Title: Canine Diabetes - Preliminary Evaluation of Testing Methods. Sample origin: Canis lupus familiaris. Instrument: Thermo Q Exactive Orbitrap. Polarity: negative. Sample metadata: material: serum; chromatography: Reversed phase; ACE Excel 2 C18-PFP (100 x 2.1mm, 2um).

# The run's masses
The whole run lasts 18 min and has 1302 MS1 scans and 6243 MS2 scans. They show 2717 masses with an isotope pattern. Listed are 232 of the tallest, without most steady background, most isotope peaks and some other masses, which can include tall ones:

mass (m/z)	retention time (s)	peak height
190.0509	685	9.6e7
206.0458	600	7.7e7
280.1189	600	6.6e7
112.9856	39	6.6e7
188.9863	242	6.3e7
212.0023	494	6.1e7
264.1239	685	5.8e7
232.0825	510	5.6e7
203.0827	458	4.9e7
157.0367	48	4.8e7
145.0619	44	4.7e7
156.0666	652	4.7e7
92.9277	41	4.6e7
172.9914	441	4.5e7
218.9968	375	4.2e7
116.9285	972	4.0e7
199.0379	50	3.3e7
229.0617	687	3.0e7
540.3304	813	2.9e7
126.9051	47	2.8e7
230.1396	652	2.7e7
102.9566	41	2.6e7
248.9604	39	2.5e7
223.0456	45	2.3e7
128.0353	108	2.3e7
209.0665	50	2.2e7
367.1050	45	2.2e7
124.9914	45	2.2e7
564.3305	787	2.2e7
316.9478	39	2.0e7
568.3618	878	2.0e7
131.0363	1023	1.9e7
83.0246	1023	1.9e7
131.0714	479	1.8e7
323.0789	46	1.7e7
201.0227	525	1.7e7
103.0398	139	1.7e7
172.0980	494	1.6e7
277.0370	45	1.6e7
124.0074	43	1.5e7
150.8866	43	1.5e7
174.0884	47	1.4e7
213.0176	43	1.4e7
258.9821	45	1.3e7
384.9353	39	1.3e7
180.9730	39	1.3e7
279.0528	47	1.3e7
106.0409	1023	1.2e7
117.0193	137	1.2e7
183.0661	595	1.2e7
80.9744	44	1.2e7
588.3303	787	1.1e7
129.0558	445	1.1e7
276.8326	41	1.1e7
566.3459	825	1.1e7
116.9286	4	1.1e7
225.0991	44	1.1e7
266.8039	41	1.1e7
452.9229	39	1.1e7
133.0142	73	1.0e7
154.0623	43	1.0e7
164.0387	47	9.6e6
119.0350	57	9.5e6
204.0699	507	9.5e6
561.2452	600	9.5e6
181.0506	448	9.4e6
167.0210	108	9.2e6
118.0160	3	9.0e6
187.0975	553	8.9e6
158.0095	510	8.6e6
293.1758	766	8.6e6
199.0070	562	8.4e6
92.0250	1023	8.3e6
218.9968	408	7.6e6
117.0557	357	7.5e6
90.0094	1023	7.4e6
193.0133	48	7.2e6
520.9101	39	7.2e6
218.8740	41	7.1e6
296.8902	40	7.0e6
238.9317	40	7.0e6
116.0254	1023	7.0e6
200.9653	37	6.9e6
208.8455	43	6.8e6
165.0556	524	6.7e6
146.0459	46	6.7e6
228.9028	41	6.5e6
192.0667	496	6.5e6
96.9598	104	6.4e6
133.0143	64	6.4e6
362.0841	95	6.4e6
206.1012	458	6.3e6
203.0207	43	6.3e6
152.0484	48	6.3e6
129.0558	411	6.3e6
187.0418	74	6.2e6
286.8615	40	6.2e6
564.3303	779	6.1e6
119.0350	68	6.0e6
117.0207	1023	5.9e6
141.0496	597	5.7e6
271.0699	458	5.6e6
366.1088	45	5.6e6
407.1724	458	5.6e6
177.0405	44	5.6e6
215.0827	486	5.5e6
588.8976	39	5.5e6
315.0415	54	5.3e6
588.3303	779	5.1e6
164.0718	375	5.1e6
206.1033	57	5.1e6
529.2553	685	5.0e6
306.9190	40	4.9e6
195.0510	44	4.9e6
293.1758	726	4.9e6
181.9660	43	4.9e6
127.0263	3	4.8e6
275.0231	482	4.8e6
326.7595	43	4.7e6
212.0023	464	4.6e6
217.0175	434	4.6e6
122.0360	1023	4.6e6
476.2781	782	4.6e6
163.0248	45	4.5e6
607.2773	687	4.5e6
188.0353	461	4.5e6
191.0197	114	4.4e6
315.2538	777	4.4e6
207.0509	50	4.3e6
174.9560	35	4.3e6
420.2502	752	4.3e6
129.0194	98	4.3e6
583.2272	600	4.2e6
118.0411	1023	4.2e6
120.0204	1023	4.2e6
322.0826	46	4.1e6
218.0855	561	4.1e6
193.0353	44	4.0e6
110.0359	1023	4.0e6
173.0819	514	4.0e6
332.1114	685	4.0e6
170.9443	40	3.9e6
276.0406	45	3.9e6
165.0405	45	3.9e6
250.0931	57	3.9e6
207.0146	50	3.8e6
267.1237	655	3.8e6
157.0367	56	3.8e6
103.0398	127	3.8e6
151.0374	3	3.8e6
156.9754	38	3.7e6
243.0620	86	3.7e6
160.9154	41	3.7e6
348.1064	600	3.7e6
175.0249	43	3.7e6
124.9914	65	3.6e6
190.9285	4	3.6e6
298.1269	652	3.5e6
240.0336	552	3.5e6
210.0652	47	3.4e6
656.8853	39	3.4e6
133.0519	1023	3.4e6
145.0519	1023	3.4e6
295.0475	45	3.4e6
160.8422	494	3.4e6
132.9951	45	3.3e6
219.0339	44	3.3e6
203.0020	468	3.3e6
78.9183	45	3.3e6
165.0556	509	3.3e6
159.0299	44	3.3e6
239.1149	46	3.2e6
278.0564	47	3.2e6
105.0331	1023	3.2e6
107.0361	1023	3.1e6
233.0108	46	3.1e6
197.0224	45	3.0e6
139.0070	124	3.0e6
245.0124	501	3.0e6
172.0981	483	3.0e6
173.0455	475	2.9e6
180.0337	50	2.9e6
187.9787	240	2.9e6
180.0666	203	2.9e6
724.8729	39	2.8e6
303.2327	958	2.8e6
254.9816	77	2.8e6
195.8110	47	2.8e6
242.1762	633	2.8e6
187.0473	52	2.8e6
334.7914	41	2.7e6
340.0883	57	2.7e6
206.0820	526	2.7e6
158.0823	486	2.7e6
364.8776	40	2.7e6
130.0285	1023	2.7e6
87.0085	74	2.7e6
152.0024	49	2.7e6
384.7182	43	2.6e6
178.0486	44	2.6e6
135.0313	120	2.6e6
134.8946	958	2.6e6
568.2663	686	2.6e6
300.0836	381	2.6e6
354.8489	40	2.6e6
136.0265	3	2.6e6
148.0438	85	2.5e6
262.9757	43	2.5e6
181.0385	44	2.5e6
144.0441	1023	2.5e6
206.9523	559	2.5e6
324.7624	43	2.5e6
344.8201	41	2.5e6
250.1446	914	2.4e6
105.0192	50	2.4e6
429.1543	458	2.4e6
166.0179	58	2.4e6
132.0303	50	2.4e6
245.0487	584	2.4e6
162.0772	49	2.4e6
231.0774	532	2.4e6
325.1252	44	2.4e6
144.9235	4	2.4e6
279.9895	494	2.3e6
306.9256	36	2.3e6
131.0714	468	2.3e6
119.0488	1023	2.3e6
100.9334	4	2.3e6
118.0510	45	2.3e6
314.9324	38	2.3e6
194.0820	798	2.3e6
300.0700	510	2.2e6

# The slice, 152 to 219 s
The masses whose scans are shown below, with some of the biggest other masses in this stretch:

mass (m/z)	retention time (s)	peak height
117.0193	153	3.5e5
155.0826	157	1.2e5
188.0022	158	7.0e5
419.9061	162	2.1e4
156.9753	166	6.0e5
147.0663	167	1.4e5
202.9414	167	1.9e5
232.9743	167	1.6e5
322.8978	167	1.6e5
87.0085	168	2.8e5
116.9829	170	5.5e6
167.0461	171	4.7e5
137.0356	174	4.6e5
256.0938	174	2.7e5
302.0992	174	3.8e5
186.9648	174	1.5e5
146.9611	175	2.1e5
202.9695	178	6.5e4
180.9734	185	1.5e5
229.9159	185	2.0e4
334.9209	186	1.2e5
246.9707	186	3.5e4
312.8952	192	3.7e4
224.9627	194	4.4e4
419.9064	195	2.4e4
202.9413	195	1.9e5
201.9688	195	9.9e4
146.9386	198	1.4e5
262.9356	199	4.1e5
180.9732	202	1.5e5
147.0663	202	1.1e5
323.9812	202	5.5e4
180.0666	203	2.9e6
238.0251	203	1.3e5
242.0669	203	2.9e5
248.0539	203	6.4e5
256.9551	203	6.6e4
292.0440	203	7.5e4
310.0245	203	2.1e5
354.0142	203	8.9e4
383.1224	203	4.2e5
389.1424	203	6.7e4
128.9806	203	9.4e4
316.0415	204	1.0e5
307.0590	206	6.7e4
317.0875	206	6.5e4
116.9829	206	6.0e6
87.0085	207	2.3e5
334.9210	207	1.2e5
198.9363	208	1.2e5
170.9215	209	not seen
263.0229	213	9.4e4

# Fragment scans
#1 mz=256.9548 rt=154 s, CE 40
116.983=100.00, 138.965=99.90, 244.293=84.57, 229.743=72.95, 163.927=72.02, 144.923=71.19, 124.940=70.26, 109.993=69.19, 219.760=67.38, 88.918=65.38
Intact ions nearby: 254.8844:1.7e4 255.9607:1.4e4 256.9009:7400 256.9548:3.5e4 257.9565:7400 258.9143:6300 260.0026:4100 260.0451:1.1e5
Likely inorganic or metal-containing ion. Estimated probability 0.65.

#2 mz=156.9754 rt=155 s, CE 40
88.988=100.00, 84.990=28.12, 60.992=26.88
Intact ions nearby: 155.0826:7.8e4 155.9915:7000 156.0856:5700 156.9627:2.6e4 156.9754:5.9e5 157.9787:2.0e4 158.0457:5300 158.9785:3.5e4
Probably not a sample metabolite as such: magnesium adduct ion, MgC5H2O3Na-. Estimated probability 0.51.

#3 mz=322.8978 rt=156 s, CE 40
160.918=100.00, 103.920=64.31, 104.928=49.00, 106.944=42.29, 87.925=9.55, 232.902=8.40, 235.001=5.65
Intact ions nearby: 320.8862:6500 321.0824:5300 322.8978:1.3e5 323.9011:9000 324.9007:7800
Likely inorganic or metal-containing ion. Estimated probability 0.80.

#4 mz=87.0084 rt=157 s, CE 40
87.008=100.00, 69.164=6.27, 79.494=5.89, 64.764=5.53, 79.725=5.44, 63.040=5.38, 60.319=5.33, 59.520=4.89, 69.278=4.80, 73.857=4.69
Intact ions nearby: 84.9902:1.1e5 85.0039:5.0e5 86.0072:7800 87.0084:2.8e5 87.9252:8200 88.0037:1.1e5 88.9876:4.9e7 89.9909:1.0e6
Ion formula C3H3O3-; adduct and structure open. A better scan would help confirm this.

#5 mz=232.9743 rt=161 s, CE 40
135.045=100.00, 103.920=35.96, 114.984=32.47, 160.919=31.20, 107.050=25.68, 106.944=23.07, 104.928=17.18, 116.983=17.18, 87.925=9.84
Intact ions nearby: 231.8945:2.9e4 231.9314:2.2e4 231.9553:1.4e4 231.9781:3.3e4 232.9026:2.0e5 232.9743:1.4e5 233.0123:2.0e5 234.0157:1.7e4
Likely inorganic or metal-containing ion. A better scan would help confirm this. Estimated probability 0.78. The spectrum may be mixed.

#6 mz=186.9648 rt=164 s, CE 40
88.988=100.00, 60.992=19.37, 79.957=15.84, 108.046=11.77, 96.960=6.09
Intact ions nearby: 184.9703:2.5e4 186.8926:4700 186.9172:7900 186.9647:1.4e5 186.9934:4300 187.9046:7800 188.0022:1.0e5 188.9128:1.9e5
Neutral losses: H3PO4 to 88.988.

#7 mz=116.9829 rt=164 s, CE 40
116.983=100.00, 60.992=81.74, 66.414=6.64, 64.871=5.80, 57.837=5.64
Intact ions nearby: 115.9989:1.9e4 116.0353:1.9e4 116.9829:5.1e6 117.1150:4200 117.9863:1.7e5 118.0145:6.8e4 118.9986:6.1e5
Ion C3HO5-, likely [M-H]- of C3H2O5; structure open. A better scan would help confirm this. Estimated probability 0.92.
Fragment ions:
  m/z 116.983 C3HO5- precursor
  m/z 60.992 CHO3- (C2O2 lost)
Candidates for C3H2O5 [M-H]-, with the chance of each:
  carboxy 2-oxoacetate, O=CC(=O)OC(=O)O: 15%
  O=C1OC(=O)C(O)O1 (in silico): 10%
  1,2,6,7-tetraoxaspiro[2.4]heptan-4-one, O=C1COOC12OO2: 3%
  Mesoxalic acid, O=C(O)C(=O)C(=O)O: 3%
  something else: 69%

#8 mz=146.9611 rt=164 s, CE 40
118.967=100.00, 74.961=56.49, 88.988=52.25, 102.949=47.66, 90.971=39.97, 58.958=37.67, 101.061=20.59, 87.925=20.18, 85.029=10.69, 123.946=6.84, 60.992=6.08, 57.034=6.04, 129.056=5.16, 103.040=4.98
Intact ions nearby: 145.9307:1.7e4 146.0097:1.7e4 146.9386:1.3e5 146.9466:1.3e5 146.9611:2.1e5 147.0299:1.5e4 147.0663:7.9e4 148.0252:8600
Likely inorganic or metal-containing ion. Estimated probability 0.80. The spectrum may be mixed.

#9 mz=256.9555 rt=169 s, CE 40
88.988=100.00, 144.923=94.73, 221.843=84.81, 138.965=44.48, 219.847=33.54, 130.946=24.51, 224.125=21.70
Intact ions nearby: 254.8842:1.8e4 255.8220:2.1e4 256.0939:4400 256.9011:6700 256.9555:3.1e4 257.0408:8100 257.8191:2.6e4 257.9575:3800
Likely inorganic or metal-containing ion. Estimated probability 0.80.

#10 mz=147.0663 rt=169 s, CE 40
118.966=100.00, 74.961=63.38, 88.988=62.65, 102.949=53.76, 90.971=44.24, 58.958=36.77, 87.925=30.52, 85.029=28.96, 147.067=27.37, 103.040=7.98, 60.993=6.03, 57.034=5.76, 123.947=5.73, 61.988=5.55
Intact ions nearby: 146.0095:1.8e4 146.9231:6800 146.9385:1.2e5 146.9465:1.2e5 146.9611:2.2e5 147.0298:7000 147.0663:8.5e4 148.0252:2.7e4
Ion formula C6H11O4-; adduct and structure open. Much of the strong signal is not assigned to this ion. The spectrum may be mixed.

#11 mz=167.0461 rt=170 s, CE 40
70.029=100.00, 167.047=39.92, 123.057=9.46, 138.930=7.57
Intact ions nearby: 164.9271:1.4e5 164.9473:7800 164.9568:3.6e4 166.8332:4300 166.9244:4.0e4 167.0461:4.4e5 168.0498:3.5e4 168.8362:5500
Tentative composition C7H7N2O3-. Estimated probability 0.53.
Fragment ions:
  m/z 167.047 C7H7N2O3- precursor
  m/z 123.057 C6H7N2O- (CO2 lost)
  m/z 70.029 C3H4NO- (C4H3NO2 lost)
Candidates for C7H8N2O3 [M-H]-, with the chance of each:
  4-(2-cyanoethylamino)-4-oxobut-2-enoic acid, N#CCCNC(=O)C=CC(=O)O: 35%
  N-(prop-2-enoylcarbamoyl)prop-2-enamide, C=CC(=O)NC(=O)NC(=O)C=C: 5%
  something else: 60%

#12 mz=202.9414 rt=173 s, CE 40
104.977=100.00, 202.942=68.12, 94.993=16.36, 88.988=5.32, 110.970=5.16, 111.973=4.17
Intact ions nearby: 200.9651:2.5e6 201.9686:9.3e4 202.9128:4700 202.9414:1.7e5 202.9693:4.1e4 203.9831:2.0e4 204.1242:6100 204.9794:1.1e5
Likely inorganic or metal-containing ion. Estimated probability 0.80.

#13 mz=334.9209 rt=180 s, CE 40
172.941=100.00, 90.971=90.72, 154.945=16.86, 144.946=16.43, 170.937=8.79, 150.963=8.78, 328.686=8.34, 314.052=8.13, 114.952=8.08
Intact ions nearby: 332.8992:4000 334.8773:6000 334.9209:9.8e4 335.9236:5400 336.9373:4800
Likely inorganic or metal-containing ion. Estimated probability 0.80.

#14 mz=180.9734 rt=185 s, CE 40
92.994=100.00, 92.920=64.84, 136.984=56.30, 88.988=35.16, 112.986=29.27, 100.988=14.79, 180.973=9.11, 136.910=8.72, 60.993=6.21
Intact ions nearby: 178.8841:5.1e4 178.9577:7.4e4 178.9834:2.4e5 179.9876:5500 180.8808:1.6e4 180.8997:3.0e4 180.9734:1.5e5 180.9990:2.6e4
Likely inorganic or metal-containing ion. Estimated probability 0.80.

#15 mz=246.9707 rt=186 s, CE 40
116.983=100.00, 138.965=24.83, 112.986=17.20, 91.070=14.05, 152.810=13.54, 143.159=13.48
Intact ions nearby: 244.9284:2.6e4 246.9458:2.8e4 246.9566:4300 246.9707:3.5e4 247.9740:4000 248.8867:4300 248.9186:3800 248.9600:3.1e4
Likely inorganic or metal-containing ion. Estimated probability 0.65.

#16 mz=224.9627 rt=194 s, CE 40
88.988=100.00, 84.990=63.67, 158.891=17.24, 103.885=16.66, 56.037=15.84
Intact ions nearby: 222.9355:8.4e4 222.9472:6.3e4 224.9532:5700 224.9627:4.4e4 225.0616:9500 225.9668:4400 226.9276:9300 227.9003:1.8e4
Likely inorganic or metal-containing ion. Estimated probability 0.65.

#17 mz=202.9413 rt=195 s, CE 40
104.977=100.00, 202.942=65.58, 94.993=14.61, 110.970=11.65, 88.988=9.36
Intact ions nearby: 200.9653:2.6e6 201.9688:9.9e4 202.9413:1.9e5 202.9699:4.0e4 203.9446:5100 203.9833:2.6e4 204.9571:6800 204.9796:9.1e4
Likely inorganic or metal-containing ion. Estimated probability 0.80.

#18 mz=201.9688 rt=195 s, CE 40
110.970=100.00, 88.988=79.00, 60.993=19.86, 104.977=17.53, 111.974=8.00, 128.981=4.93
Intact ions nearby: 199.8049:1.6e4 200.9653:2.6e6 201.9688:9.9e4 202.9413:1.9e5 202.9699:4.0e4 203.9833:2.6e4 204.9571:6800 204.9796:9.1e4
Likely inorganic or metal-containing ion. Estimated probability 0.80.

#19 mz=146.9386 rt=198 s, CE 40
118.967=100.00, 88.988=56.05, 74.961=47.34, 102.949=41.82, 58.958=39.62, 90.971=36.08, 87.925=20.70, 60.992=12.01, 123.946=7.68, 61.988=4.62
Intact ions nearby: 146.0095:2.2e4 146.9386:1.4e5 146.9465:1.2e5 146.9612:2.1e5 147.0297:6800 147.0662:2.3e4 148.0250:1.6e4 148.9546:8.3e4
Likely inorganic or metal-containing ion. Estimated probability 0.80. The spectrum may be mixed.

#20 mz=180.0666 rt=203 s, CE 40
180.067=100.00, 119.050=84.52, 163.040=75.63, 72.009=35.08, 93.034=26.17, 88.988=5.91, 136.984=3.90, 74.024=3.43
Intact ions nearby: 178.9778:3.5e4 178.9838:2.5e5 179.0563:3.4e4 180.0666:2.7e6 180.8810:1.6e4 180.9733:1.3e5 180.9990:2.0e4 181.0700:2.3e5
Tyrosine, C9H11NO3, [M-H]-, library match (level 2). SMILES NC(Cc1ccc(O)cc1)C(=O)O.
Fragment ions:
  m/z 180.067 C9H10NO3- precursor
  m/z 163.040 C9H7O3- (NH3 lost)
  m/z 119.050 C8H7O- (CH3NO2 lost)
  m/z 93.034 C6H5O- (piece *c1ccc(O)cc1)
  m/z 74.024 C2H4NO2- glycinate
  m/z 72.009 C2H2NO2-

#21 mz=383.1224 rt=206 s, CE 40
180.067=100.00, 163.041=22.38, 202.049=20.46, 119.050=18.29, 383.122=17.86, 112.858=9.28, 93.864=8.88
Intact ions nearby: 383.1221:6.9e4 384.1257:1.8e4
Comes out with scan 20, and the two masses fit one molecule, C9H11NO3, as [M-H]- there and [2M+Na-2H]- here. Without that clue: Tentative formulas, best first: C18H18F3N2O4-, score 0.09. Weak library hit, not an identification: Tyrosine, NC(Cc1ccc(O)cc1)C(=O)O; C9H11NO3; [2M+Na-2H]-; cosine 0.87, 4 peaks.

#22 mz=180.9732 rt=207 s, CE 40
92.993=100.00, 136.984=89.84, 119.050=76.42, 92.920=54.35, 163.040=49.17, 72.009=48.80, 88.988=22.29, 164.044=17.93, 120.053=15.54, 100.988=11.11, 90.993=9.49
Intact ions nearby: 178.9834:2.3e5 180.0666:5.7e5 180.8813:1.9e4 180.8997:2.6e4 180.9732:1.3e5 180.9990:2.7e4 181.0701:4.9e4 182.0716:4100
Likely inorganic or metal-containing ion. Estimated probability 0.80.

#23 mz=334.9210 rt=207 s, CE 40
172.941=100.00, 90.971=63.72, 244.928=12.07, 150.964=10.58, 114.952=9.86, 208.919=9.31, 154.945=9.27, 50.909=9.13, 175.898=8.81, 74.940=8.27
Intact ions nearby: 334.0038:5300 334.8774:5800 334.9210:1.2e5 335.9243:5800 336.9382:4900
Likely inorganic or metal-containing ion. Estimated probability 0.80.

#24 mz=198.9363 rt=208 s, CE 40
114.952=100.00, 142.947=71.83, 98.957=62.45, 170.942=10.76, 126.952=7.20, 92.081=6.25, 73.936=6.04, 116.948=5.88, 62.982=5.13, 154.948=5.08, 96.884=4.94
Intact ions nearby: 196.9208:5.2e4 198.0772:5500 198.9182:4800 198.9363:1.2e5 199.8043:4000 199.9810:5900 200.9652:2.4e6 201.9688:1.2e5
Likely inorganic or metal-containing ion. Estimated probability 0.80.

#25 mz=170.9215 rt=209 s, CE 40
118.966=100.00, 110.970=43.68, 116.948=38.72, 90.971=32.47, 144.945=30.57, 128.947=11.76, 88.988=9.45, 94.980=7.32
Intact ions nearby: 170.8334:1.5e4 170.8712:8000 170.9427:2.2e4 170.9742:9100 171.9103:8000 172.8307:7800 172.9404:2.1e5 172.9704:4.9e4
Likely inorganic or metal-containing ion. Estimated probability 0.65.

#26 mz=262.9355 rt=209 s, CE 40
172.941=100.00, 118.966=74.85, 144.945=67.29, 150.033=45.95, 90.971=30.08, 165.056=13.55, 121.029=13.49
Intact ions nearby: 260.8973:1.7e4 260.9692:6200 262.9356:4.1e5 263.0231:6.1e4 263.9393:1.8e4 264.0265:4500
Likely inorganic or metal-containing ion. Estimated probability 0.80.

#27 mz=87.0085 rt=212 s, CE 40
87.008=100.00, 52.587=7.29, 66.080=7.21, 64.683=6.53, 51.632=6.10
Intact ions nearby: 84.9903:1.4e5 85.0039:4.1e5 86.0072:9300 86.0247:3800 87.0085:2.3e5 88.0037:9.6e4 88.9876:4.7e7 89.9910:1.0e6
Tentative composition C3H3O3-. This ion alone may not settle the call.

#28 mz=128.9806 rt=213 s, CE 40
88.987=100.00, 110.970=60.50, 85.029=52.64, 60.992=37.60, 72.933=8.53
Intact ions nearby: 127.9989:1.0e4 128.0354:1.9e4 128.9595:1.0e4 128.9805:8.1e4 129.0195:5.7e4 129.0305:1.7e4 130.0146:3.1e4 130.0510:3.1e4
Neutral losses: H2O to 110.970. The spectrum may be mixed.

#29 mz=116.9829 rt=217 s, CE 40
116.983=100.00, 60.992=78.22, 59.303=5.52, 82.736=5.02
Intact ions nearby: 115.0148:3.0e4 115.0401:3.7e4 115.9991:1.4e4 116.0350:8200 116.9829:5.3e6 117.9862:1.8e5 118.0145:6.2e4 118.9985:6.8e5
Ion C3HO5-, likely [M-H]- of C3H2O5; structure open. A better scan would help confirm this. Estimated probability 0.73.
Fragment ions:
  m/z 116.983 C3HO5- precursor
  m/z 60.992 CHO3- (C2O2 lost)
Candidates for C3H2O5 [M-H]-, with the chance of each:
  Mesoxalic acid, O=C(O)C(=O)C(=O)O: 22%
  something else: 78%

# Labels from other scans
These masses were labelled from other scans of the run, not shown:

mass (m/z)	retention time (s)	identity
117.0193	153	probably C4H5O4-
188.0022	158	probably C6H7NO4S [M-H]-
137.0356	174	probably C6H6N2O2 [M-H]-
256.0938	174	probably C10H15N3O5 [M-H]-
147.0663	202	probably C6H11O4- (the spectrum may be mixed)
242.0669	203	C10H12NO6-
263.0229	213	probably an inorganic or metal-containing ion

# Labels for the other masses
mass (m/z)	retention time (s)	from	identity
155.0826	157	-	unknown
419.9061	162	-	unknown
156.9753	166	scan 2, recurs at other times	probably a magnesium adduct ion (perhaps background, or a peak's tail)
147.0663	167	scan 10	probably C6H11O4- (the spectrum may be mixed)
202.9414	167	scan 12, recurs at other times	probably an inorganic or metal-containing ion (perhaps background, or a peak's tail)
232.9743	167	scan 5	probably an inorganic or metal-containing ion
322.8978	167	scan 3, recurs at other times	probably an inorganic or metal-containing ion (perhaps background, or a peak's tail)
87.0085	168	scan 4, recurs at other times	probably C3H3O3- (perhaps background, or a peak's tail)
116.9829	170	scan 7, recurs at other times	probably C3H2O5 [M-H]- (perhaps background, or a peak's tail)
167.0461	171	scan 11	tentatively C7H7N2O3-
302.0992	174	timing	probably [M+HCOO]- of the molecule that gives 256.0938 (C10H15N3O5)
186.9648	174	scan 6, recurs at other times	unknown (perhaps background, or a peak's tail)
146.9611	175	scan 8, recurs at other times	probably an inorganic or metal-containing ion (perhaps background, or a peak's tail)
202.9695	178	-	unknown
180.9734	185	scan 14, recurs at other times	probably an inorganic or metal-containing ion (perhaps background, or a peak's tail)
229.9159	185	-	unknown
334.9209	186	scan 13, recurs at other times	probably an inorganic or metal-containing ion (perhaps background, or a peak's tail)
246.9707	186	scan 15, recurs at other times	probably an inorganic or metal-containing ion (perhaps background, or a peak's tail)
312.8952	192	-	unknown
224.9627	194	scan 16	probably an inorganic or metal-containing ion
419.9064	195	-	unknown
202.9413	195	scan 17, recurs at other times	probably an inorganic or metal-containing ion (perhaps background, or a peak's tail)
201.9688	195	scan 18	probably an inorganic or metal-containing ion
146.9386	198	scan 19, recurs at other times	probably an inorganic or metal-containing ion (perhaps background, or a peak's tail)
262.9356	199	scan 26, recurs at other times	probably an inorganic or metal-containing ion (perhaps background, or a peak's tail)
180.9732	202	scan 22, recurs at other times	probably an inorganic or metal-containing ion (perhaps background, or a peak's tail)
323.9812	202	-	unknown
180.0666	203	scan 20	putatively Tyrosine, C9H11NO3 [M-H]-
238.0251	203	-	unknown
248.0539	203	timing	probably [M-H+HCOONa]- of the molecule that gives 180.0666 (putatively Tyrosine)
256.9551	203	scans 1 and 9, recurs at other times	probably an inorganic or metal-containing ion (perhaps background, or a peak's tail)
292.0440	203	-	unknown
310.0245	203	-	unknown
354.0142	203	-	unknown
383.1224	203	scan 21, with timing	probably [2M+Na-2H]- of the molecule that gives 180.0666 (putatively Tyrosine)
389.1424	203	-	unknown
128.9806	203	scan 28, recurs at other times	unknown (perhaps background, or a peak's tail)
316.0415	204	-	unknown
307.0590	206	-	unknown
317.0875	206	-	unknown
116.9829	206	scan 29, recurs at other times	probably C3H2O5 [M-H]- (perhaps background, or a peak's tail)
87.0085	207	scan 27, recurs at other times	tentatively C3H3O3- (perhaps background, or a peak's tail)
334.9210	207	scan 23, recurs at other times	probably an inorganic or metal-containing ion (perhaps background, or a peak's tail)
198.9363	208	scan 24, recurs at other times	probably an inorganic or metal-containing ion (perhaps background, or a peak's tail)
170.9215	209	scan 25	probably an inorganic or metal-containing ion (not in the survey scan, so doubtful)

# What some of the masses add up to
- At 174 s, 2 masses probably come from one molecule, C10H15N3O5: 256.0938 [M-H]- and 302.0992 [M+HCOO]-.
- At 203 s, 3 masses probably come from one molecule, putatively Tyrosine (C9H11NO3): 180.0666 [M-H]-, 248.0539 [M-H+HCOONa]- and 383.1224 [2M+Na-2H]-.